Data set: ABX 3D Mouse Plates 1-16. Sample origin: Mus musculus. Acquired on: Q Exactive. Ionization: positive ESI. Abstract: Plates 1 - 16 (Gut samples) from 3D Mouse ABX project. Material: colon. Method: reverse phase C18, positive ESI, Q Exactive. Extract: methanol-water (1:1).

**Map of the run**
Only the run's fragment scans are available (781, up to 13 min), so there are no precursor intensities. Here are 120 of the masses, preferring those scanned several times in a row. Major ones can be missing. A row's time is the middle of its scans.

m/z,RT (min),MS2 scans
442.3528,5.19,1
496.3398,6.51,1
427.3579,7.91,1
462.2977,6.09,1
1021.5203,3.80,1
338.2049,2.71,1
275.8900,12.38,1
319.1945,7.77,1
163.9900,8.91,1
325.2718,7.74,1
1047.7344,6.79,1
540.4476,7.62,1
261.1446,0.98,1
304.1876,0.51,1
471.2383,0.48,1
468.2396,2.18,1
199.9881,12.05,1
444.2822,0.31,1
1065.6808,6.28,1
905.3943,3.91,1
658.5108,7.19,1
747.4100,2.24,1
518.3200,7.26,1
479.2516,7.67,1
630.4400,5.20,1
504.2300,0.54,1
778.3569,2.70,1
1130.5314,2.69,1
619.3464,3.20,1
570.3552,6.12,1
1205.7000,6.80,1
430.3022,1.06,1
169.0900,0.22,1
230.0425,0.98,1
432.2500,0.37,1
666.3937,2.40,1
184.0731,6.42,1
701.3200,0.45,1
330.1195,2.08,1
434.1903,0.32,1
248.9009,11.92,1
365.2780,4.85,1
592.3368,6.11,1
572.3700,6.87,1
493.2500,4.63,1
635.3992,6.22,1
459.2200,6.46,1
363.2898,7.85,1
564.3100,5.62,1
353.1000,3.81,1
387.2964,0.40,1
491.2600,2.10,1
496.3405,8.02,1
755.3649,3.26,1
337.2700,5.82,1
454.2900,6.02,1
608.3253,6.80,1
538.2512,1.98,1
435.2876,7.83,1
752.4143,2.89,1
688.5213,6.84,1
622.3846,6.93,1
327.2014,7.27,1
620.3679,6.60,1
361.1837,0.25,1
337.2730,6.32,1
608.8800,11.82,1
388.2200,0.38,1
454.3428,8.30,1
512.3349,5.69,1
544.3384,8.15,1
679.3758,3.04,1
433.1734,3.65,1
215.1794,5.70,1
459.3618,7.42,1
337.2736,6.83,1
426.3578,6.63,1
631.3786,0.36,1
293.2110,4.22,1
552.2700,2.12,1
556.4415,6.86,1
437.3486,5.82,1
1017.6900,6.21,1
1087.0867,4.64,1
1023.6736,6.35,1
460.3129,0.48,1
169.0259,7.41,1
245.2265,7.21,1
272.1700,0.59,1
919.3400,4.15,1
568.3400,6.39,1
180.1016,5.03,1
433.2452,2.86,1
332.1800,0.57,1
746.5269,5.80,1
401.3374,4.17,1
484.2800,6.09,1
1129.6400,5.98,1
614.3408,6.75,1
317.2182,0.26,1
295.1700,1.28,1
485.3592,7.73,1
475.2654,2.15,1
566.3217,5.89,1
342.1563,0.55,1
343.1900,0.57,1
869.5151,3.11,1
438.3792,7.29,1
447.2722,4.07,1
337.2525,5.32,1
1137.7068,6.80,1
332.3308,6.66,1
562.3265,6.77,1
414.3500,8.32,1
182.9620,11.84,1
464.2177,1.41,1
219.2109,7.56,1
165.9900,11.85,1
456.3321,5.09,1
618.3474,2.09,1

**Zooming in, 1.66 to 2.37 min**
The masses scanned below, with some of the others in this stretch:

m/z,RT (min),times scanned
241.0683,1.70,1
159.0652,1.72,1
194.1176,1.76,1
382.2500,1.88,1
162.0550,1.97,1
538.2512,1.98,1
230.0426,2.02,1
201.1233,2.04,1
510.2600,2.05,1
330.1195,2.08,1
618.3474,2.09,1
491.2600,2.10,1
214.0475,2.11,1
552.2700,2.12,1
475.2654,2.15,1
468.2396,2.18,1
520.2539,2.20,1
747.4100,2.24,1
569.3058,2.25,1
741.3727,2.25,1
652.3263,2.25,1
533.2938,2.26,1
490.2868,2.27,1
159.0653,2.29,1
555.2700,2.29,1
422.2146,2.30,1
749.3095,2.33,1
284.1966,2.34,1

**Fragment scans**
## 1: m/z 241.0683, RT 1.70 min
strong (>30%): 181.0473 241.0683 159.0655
[M+Na]+ of C9H14O6, probably triacetin, CC(=O)OCC(COC(C)=O)OC(C)=O. Class: Glycerolipids.
Structure candidates for C9H14O6 [M+Na]+, most likely first:
- triacetin, CC(=O)OCC(COC(C)=O)OC(C)=O: 0.89
- other: 0.11
Assigned peaks:
- 159.0655 = C7H11O4+ loss of C2H3NaO2
- 181.0473 = C7H10NaO4+ loss of C2H4O2
- 241.0683 = precursor

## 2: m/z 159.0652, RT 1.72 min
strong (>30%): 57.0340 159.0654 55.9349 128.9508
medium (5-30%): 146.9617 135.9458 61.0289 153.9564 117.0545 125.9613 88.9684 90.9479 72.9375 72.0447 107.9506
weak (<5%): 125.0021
Ion formula probably C7H11O4+. Possibly formed in the source.

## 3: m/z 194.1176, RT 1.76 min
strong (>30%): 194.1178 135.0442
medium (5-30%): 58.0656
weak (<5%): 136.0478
[M]+ of C11H16NO2; best candidate, uncertain: (4-carboxyphenyl)methyl-trimethylazanium, C[N+](C)(C)Cc1ccc(C(=O)O)cc1.
Structure candidates for C11H16NO2 [M]+, most likely first:
- (4-carboxyphenyl)methyl-trimethylazanium, C[N+](C)(C)Cc1ccc(C(=O)O)cc1: 0.58
- (3-carboxyphenyl)methyl-trimethylazanium, C[N+](C)(C)Cc1cccc(C(=O)O)c1: 0.06
- other: 0.36
Assigned peaks:
- 58.0656 = C3H8N+
- 135.0442 = C8H7O2+ loss of C3H9N
- 194.1178 = precursor

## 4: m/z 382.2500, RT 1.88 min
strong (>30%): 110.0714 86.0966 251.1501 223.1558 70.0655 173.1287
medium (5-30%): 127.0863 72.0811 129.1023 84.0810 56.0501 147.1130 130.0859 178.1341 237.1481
Low-mass fragments fit 173.1287 C8H17N2O2+, 147.1130 C6H15N2O2+, 129.1023 C6H13N2O+, 110.0714 C5H8N3+, 86.0966 C5H12N+, 84.0810 C5H10N+, 72.0811 C4H10N+, 70.0655 C4H8N+, 56.0501 C3H6N+. Often a marker: 110.0714 (histidine immonium), 86.0966 (leucine or isoleucine immonium), 70.0655 (proline immonium); isomers are possible.

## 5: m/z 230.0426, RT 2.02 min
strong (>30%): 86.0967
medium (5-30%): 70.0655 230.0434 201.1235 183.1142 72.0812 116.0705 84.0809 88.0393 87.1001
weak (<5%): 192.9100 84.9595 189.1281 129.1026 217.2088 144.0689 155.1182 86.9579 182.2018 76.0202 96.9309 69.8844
Ion formula probably C10H9NNaO4+. This ion alone may not settle the call. Much of the strong signal is not assigned to this ion.

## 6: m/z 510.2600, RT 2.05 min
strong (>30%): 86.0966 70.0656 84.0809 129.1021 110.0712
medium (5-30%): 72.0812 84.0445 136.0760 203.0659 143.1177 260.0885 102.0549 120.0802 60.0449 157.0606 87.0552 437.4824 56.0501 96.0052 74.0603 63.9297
Low-mass fragments fit 157.0606 C6H9N2O3+, 136.0760 C8H10NO+, 129.1021 C6H13N2O+, 110.0712 C5H8N3+, 102.0549 C4H8NO2+, 87.0552 C3H7N2O+, 86.0966 C5H12N+, 84.0809 C5H10N+, 84.0445 C4H6NO+, 74.0603 C3H8NO+, 72.0812 C4H10N+, 70.0656 C4H8N+, 60.0449 C2H6NO+, 56.0501 C3H6N+. Often a marker: 136.0760 (tyrosine immonium), 110.0712 (histidine immonium), 86.0966 (leucine or isoleucine immonium); isomers are possible. Candidate ion formulas, none certain: C28H36N3O6+, score 0.36.

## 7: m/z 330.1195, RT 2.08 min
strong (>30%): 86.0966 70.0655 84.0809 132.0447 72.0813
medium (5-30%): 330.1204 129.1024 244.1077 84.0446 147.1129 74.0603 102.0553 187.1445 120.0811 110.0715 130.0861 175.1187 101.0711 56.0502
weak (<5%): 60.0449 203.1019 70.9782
Candidate ion formulas, none certain: C15H16N5O4+, score 0.56. The first would be C15H15N5O4 as [M+H]+. If C15H16N5O4+: fragment formulas: 244.1077 C13H14N3O2+, 132.0447 C8H6NO+, 120.0811 C8H10N+, 110.0715 C5H8N3+, 102.0553 C4H8NO2+, 101.0711 C4H9N2O+, 84.0809 C5H10N+, 84.0446 C4H6NO+, 74.0603 C3H8NO+, 72.0813 C4H10N+, 70.0655 C4H8N+, 60.0449 C2H6NO+, 56.0502 C3H6N+.

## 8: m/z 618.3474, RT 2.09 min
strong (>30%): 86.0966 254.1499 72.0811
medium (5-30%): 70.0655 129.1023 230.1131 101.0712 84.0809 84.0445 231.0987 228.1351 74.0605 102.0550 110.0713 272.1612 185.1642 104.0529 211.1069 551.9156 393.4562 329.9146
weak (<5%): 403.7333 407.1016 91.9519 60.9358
Ion formula probably C26H48N7O10+.
Structure candidates for C26H47N7O10 [M+H]+, most likely first:
- CC(C)CC(NC(=O)C(NC(=O)CN)C(C)O)C(=O)NC(C(=O)NC(CCC(N)=O)C(=O)NC(C(=O)O)C(C)O)C(C)C (in silico): 0.12
- other: 0.88
Assigned peaks:
- 70.0655 = C4H8N+
- 72.0811 = C4H10N+
- 74.0605 = C3H8NO+
- 84.0445 = C4H6NO+
- 84.0809 = C5H10N+
- 86.0966 = C5H12N+
- 101.0712 = C4H9N2O+
- 102.0550 = C4H8NO2+
- 110.0713 = C5H8N3+
- 129.1023 = C6H13N2O+
- 185.1642 = C10H21N2O+
- 228.1351 = C10H18N3O3+
- 230.1131 = C9H16N3O4+
- 254.1499 = C12H20N3O3+

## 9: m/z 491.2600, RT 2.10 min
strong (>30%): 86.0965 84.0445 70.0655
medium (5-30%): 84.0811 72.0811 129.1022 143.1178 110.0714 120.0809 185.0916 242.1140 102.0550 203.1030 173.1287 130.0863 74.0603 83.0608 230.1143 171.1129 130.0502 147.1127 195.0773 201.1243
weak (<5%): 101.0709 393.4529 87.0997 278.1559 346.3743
Ion formula probably C21H36N6NaO6+. This ion alone may not settle the call.
Assigned peaks:
- 70.0655 = C4H8N+
- 72.0811 = C4H10N+
- 74.0603 = C3H8NO+
- 83.0608 = C4H7N2+
- 84.0445 = C4H6NO+
- 84.0811 = C5H10N+
- 86.0965 = C5H12N+
- 101.0709 = C4H9N2O+
- 102.0550 = C4H8NO2+
- 110.0714 = C5H8N3+
- 120.0809 = C8H10N+
- 129.1022 = C6H13N2O+
- 130.0502 = C5H8NO3+
- 130.0863 = C6H12NO2+
- 143.1178 = C7H15N2O+
- 147.1127 = C6H15N2O2+
- 171.1129 = C8H15N2O2+
- 173.1287 = C8H17N2O2+
- 185.0916 = C8H13N2O3+
- 203.1030 = C8H15N2O4+
- 230.1143 = C9H16N3O4+
- 242.1140 = C10H16N3O4+

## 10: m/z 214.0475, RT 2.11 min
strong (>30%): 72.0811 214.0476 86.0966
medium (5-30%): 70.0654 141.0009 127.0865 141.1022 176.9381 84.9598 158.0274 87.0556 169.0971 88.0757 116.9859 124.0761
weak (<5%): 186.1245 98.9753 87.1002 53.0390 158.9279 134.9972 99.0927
The ion is C10H9NNaO3+. This ion alone may not settle the call. Much of the strong signal is not assigned to this ion.

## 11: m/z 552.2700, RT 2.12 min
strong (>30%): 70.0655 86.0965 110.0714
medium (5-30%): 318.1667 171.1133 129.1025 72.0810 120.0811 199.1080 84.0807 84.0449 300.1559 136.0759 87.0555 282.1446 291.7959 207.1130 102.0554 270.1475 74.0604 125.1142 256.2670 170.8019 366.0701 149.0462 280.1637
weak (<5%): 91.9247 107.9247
Low-mass fragments fit 171.1133 C8H15N2O2+, 149.0462 C6H5N4O+, 136.0759 C8H10NO+, 129.1025 C6H13N2O+, 120.0811 C8H10N+, 110.0714 C5H8N3+, 102.0554 C4H8NO2+, 87.0555 C3H7N2O+, 86.0965 C5H12N+, 84.0807 C5H10N+, 84.0449 C4H6NO+, 74.0604 C3H8NO+, 72.0810 C4H10N+, 70.0655 C4H8N+. Often a marker: 120.0811 (phenylalanine immonium), 110.0714 (histidine immonium), 86.0965 (leucine or isoleucine immonium); isomers are possible. Candidate ion formulas, none certain: C30H38N3O7+, score 0.25.

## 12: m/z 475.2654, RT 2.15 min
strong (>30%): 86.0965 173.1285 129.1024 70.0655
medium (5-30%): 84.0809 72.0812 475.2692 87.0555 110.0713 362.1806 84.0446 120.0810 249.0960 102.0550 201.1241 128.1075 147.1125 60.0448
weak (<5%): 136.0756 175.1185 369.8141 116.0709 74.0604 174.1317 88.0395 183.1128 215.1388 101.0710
C21H36N6NaO5+; most likely C21H36N6O5 as [M+Na]+. No structure assigned. This ion alone may not settle the call.
Assigned peaks:
- 60.0448 = C2H6NO+
- 70.0655 = C4H8N+
- 72.0812 = C4H10N+
- 74.0604 = C3H8NO+
- 84.0446 = C4H6NO+
- 84.0809 = C5H10N+
- 86.0965 = C5H12N+
- 87.0555 = C3H7N2O+
- 102.0550 = C4H8NO2+
- 110.0713 = C5H8N3+
- 116.0709 = C5H10NO2+
- 120.0810 = C8H10N+
- 128.1075 = C7H14NO+
- 129.1024 = C6H13N2O+
- 136.0756 = C8H10NO+
- 147.1125 = C6H15N2O2+
- 173.1285 = C8H17N2O2+
- 175.1185 = C6H15N4O2+
- 201.1241 = C9H17N2O3+
- 249.0960 = C9H14N4NaO3+
- 362.1806 = C15H25N5NaO4+
- 475.2692 = precursor

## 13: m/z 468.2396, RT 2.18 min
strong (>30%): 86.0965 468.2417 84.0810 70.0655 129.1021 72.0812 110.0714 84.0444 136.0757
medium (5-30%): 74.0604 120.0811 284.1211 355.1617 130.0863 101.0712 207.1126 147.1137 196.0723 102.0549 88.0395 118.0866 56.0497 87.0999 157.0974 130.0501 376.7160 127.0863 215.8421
Low-mass fragments fit 157.0974 C7H13N2O2+, 136.0757 C8H10NO+, 130.0863 C6H12NO2+, 130.0501 C5H8NO3+, 129.1021 C6H13N2O+, 120.0811 C8H10N+, 118.0866 C5H12NO2+, 110.0714 C5H8N3+, 102.0549 C4H8NO2+, 101.0712 C4H9N2O+, 88.0395 C3H6NO2+, 86.0965 C5H12N+, 84.0810 C5H10N+, 84.0444 C4H6NO+, 74.0604 C3H8NO+, 72.0812 C4H10N+, 70.0655 C4H8N+, 56.0497 C3H6N+. Often a marker: 136.0757 (tyrosine immonium), 120.0811 (phenylalanine immonium), 110.0714 (histidine immonium); isomers are possible. Candidate ion formulas, none certain: C28H30N5O2+, score 0.34.

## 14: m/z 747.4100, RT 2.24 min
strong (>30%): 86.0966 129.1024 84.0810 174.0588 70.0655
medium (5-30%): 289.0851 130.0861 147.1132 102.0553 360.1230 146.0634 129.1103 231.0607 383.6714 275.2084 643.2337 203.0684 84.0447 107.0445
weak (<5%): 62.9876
C32H59N8O10S+; most likely C32H58N8O10S as [M+H]+. No structure assigned. Class: Polypeptides.
Assigned peaks:
- 70.0655 = C4H8N+
- 84.0447 = C4H6NO+
- 84.0810 = C5H10N+
- 86.0966 = C5H12N+
- 102.0553 = C4H8NO2+
- 107.0445 = C2H7N2O3+
- 129.1024 = C6H13N2O+
- 130.0861 = C6H12NO2+
- 146.0634 = C6H12NOS+
- 147.1132 = C6H15N2O2+
- 174.0588 = C7H12NO2S+
- 203.0684 = C8H7N6O+
- 231.0607 = C8H11N2O6+
- 275.2084 = C12H27N4O3+

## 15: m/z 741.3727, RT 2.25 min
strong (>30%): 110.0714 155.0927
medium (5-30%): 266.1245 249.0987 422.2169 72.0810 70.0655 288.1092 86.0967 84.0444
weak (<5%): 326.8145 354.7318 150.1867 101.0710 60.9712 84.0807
C31H53N10O9S+; most likely C31H52N10O9S as [M+H]+. No structure assigned. Class: Carboxylic acids and derivatives.
Assigned peaks:
- 70.0655 = C4H8N+
- 72.0810 = C4H10N+
- 84.0444 = C4H6NO+
- 86.0967 = C5H12N+
- 110.0714 = C5H8N3+
- 155.0927 = C6H11N4O+

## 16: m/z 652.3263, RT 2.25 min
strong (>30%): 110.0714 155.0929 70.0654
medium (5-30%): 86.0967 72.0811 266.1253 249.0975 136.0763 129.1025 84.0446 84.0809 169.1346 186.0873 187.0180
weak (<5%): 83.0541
Low-mass fragments fit 155.0929 C6H11N4O+, 136.0763 C8H10NO+, 129.1025 C6H13N2O+, 110.0714 C5H8N3+, 86.0967 C5H12N+, 84.0809 C5H10N+, 84.0446 C4H6NO+, 72.0811 C4H10N+, 70.0654 C4H8N+. Often a marker: 110.0714 (histidine immonium), 86.0967 (leucine or isoleucine immonium), 70.0654 (proline immonium); isomers are possible.

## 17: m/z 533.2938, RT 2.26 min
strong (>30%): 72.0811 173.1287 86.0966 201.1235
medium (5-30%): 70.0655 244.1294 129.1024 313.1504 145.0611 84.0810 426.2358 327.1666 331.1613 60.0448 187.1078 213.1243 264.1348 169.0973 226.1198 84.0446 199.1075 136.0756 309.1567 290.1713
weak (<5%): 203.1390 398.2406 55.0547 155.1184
Ion formula probably C22H41N6O9+.
Assigned peaks:
- 55.0547 = C4H7+
- 60.0448 = C2H6NO+
- 70.0655 = C4H8N+
- 72.0811 = C4H10N+
- 84.0446 = C4H6NO+
- 84.0810 = C5H10N+
- 86.0966 = C5H12N+
- 129.1024 = C6H13N2O+
- 136.0756 = C8H10NO+
- 145.0611 = C5H9N2O3+
- 155.1184 = C8H15N2O+
- 169.0973 = C8H13N2O2+
- 173.1287 = C8H17N2O2+
- 187.1078 = C8H15N2O3+
- 199.1075 = C9H15N2O3+
- 201.1235 = C9H17N2O3+
- 203.1390 = C9H19N2O3+
- 213.1243 = C10H17N2O3+
- 226.1198 = C10H16N3O3+
- 244.1294 = C10H18N3O4+
- 264.1348 = C13H18N3O3+
- 290.1713 = C12H24N3O5+
- 309.1567 = C14H21N4O4+
- 331.1613 = C13H23N4O6+
- 426.2358 = C19H32N5O6+

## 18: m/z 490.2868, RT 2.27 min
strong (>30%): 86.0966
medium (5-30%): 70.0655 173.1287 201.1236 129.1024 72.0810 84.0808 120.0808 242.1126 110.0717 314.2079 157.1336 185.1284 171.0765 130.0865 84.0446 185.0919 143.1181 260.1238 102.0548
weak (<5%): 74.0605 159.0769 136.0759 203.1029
C21H40N5O8+; most likely C21H39N5O8 as [M+H]+. No structure assigned. A better scan would help confirm this.
Assigned peaks:
- 70.0655 = C4H8N+
- 72.0810 = C4H10N+
- 74.0605 = C3H8NO+
- 84.0446 = C4H6NO+
- 84.0808 = C5H10N+
- 86.0966 = C5H12N+
- 102.0548 = C4H8NO2+
- 110.0717 = C5H8N3+
- 120.0808 = C8H10N+
- 129.1024 = C6H13N2O+
- 130.0865 = C6H12NO2+
- 143.1181 = C7H15N2O+
- 157.1336 = C8H17N2O+
- 171.0765 = C7H11N2O3+
- 173.1287 = C8H17N2O2+
- 185.0919 = C8H13N2O3+
- 185.1284 = C9H17N2O2+
- 201.1236 = C9H17N2O3+
- 260.1238 = C10H18N3O5+
- 314.2079 = C15H28N3O4+

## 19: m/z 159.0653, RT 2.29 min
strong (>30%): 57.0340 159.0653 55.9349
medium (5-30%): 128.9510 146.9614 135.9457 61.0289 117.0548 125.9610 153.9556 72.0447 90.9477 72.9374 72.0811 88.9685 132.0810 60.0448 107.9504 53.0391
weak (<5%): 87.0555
Ion formula probably C7H11O4+.
Structure candidates, most likely first:
- Glyceryl diacetate, CC(=O)OCC(CO)OC(C)=O as [M+H-H2O]+: 0.28
- (3-acetyloxy-2-hydroxypropyl) acetate, CC(=O)OCC(O)COC(C)=O as [M+H-H2O]+: 0.06
- 2-acetyloxyprop-1-enyl acetate, CC(=O)OC=C(C)OC(C)=O as [M+H]+: 0.03
- other: 0.63
Assigned peaks:
- 53.0391 = C4H5+
- 57.0340 = C3H5O+
- 61.0289 = C2H5O2+ loss of C5H6O2
- 117.0548 = C5H9O3+ loss of C2H2O
- 159.0653 = precursor

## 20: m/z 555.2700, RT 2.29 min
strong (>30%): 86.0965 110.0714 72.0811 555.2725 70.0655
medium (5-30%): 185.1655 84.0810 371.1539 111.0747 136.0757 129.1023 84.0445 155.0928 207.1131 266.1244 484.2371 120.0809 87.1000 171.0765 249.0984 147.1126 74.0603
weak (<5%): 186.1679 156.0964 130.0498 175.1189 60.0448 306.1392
Low-mass fragments fit 171.0765 C7H11N2O3+, 155.0928 C6H11N4O+, 147.1126 C6H15N2O2+, 136.0757 C8H10NO+, 129.1023 C6H13N2O+, 120.0809 C8H10N+, 110.0714 C5H8N3+, 86.0965 C5H12N+, 84.0810 C5H10N+, 84.0445 C4H6NO+, 74.0603 C3H8NO+, 72.0811 C4H10N+, 70.0655 C4H8N+. Often a marker: 136.0757 (tyrosine immonium), 110.0714 (histidine immonium), 86.0965 (leucine or isoleucine immonium); isomers are possible.

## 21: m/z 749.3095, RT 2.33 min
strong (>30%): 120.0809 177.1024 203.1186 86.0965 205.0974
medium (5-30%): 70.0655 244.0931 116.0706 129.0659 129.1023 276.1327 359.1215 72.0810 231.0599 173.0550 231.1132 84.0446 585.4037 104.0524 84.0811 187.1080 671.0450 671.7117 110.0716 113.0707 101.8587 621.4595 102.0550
Ion formula probably C32H45N8O13+.
Assigned peaks:
- 70.0655 = C4H8N+
- 72.0810 = C4H10N+
- 84.0446 = C4H6NO+
- 84.0811 = C5H10N+
- 86.0965 = C5H12N+
- 102.0550 = C4H8NO2+
- 110.0716 = C5H8N3+
- 113.0707 = C5H9N2O+
- 116.0706 = C5H10NO2+
- 120.0809 = C8H10N+
- 129.0659 = C5H9N2O2+
- 129.1023 = C6H13N2O+
- 177.1024 = C10H13N2O+
- 187.1080 = C8H15N2O3+
- 203.1186 = C12H15N2O+
- 205.0974 = C11H13N2O2+
- 231.1132 = C13H15N2O2+
- 244.0931 = C9H14N3O5+

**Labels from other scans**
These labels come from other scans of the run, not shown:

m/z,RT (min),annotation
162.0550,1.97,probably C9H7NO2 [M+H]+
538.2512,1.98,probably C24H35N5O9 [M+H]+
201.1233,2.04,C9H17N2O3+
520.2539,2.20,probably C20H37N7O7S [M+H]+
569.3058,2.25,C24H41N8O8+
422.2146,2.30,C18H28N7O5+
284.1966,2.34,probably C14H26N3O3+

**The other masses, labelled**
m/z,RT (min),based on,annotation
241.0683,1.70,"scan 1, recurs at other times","likely triacetin, C9H14O6 [M+Na]+ (perhaps background, or a peak's tail)"
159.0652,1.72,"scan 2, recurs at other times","tentatively C7H11O4+ (perhaps background, or a peak's tail)"
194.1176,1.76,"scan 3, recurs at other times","tentatively (4-carboxyphenyl)methyl-trimethylazanium, C11H16NO2 [M]+, usually a lab contaminant (perhaps background, or a peak's tail)"
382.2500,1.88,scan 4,unassigned
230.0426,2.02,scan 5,tentatively C10H9NNaO4+ (the spectrum may be mixed)
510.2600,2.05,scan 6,unassigned
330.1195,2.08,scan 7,unassigned
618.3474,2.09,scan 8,tentatively C26H48N7O10+
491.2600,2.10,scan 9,tentatively C21H36N6NaO6+
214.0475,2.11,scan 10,probably C10H9NNaO3+ (the spectrum may be mixed)
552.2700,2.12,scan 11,unassigned
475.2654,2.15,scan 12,probably C21H36N6O5 [M+Na]+
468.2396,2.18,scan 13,unassigned
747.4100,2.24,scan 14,probably C32H58N8O10S [M+H]+
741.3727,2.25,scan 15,probably C31H52N10O9S [M+H]+
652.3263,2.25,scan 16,unassigned
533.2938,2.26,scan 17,tentatively C22H41N6O9+
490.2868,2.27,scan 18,probably C21H39N5O8 [M+H]+
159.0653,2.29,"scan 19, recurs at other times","tentatively C7H11O4+ (perhaps background, or a peak's tail)"
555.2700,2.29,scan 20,unassigned
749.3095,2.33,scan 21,tentatively C32H45N8O13+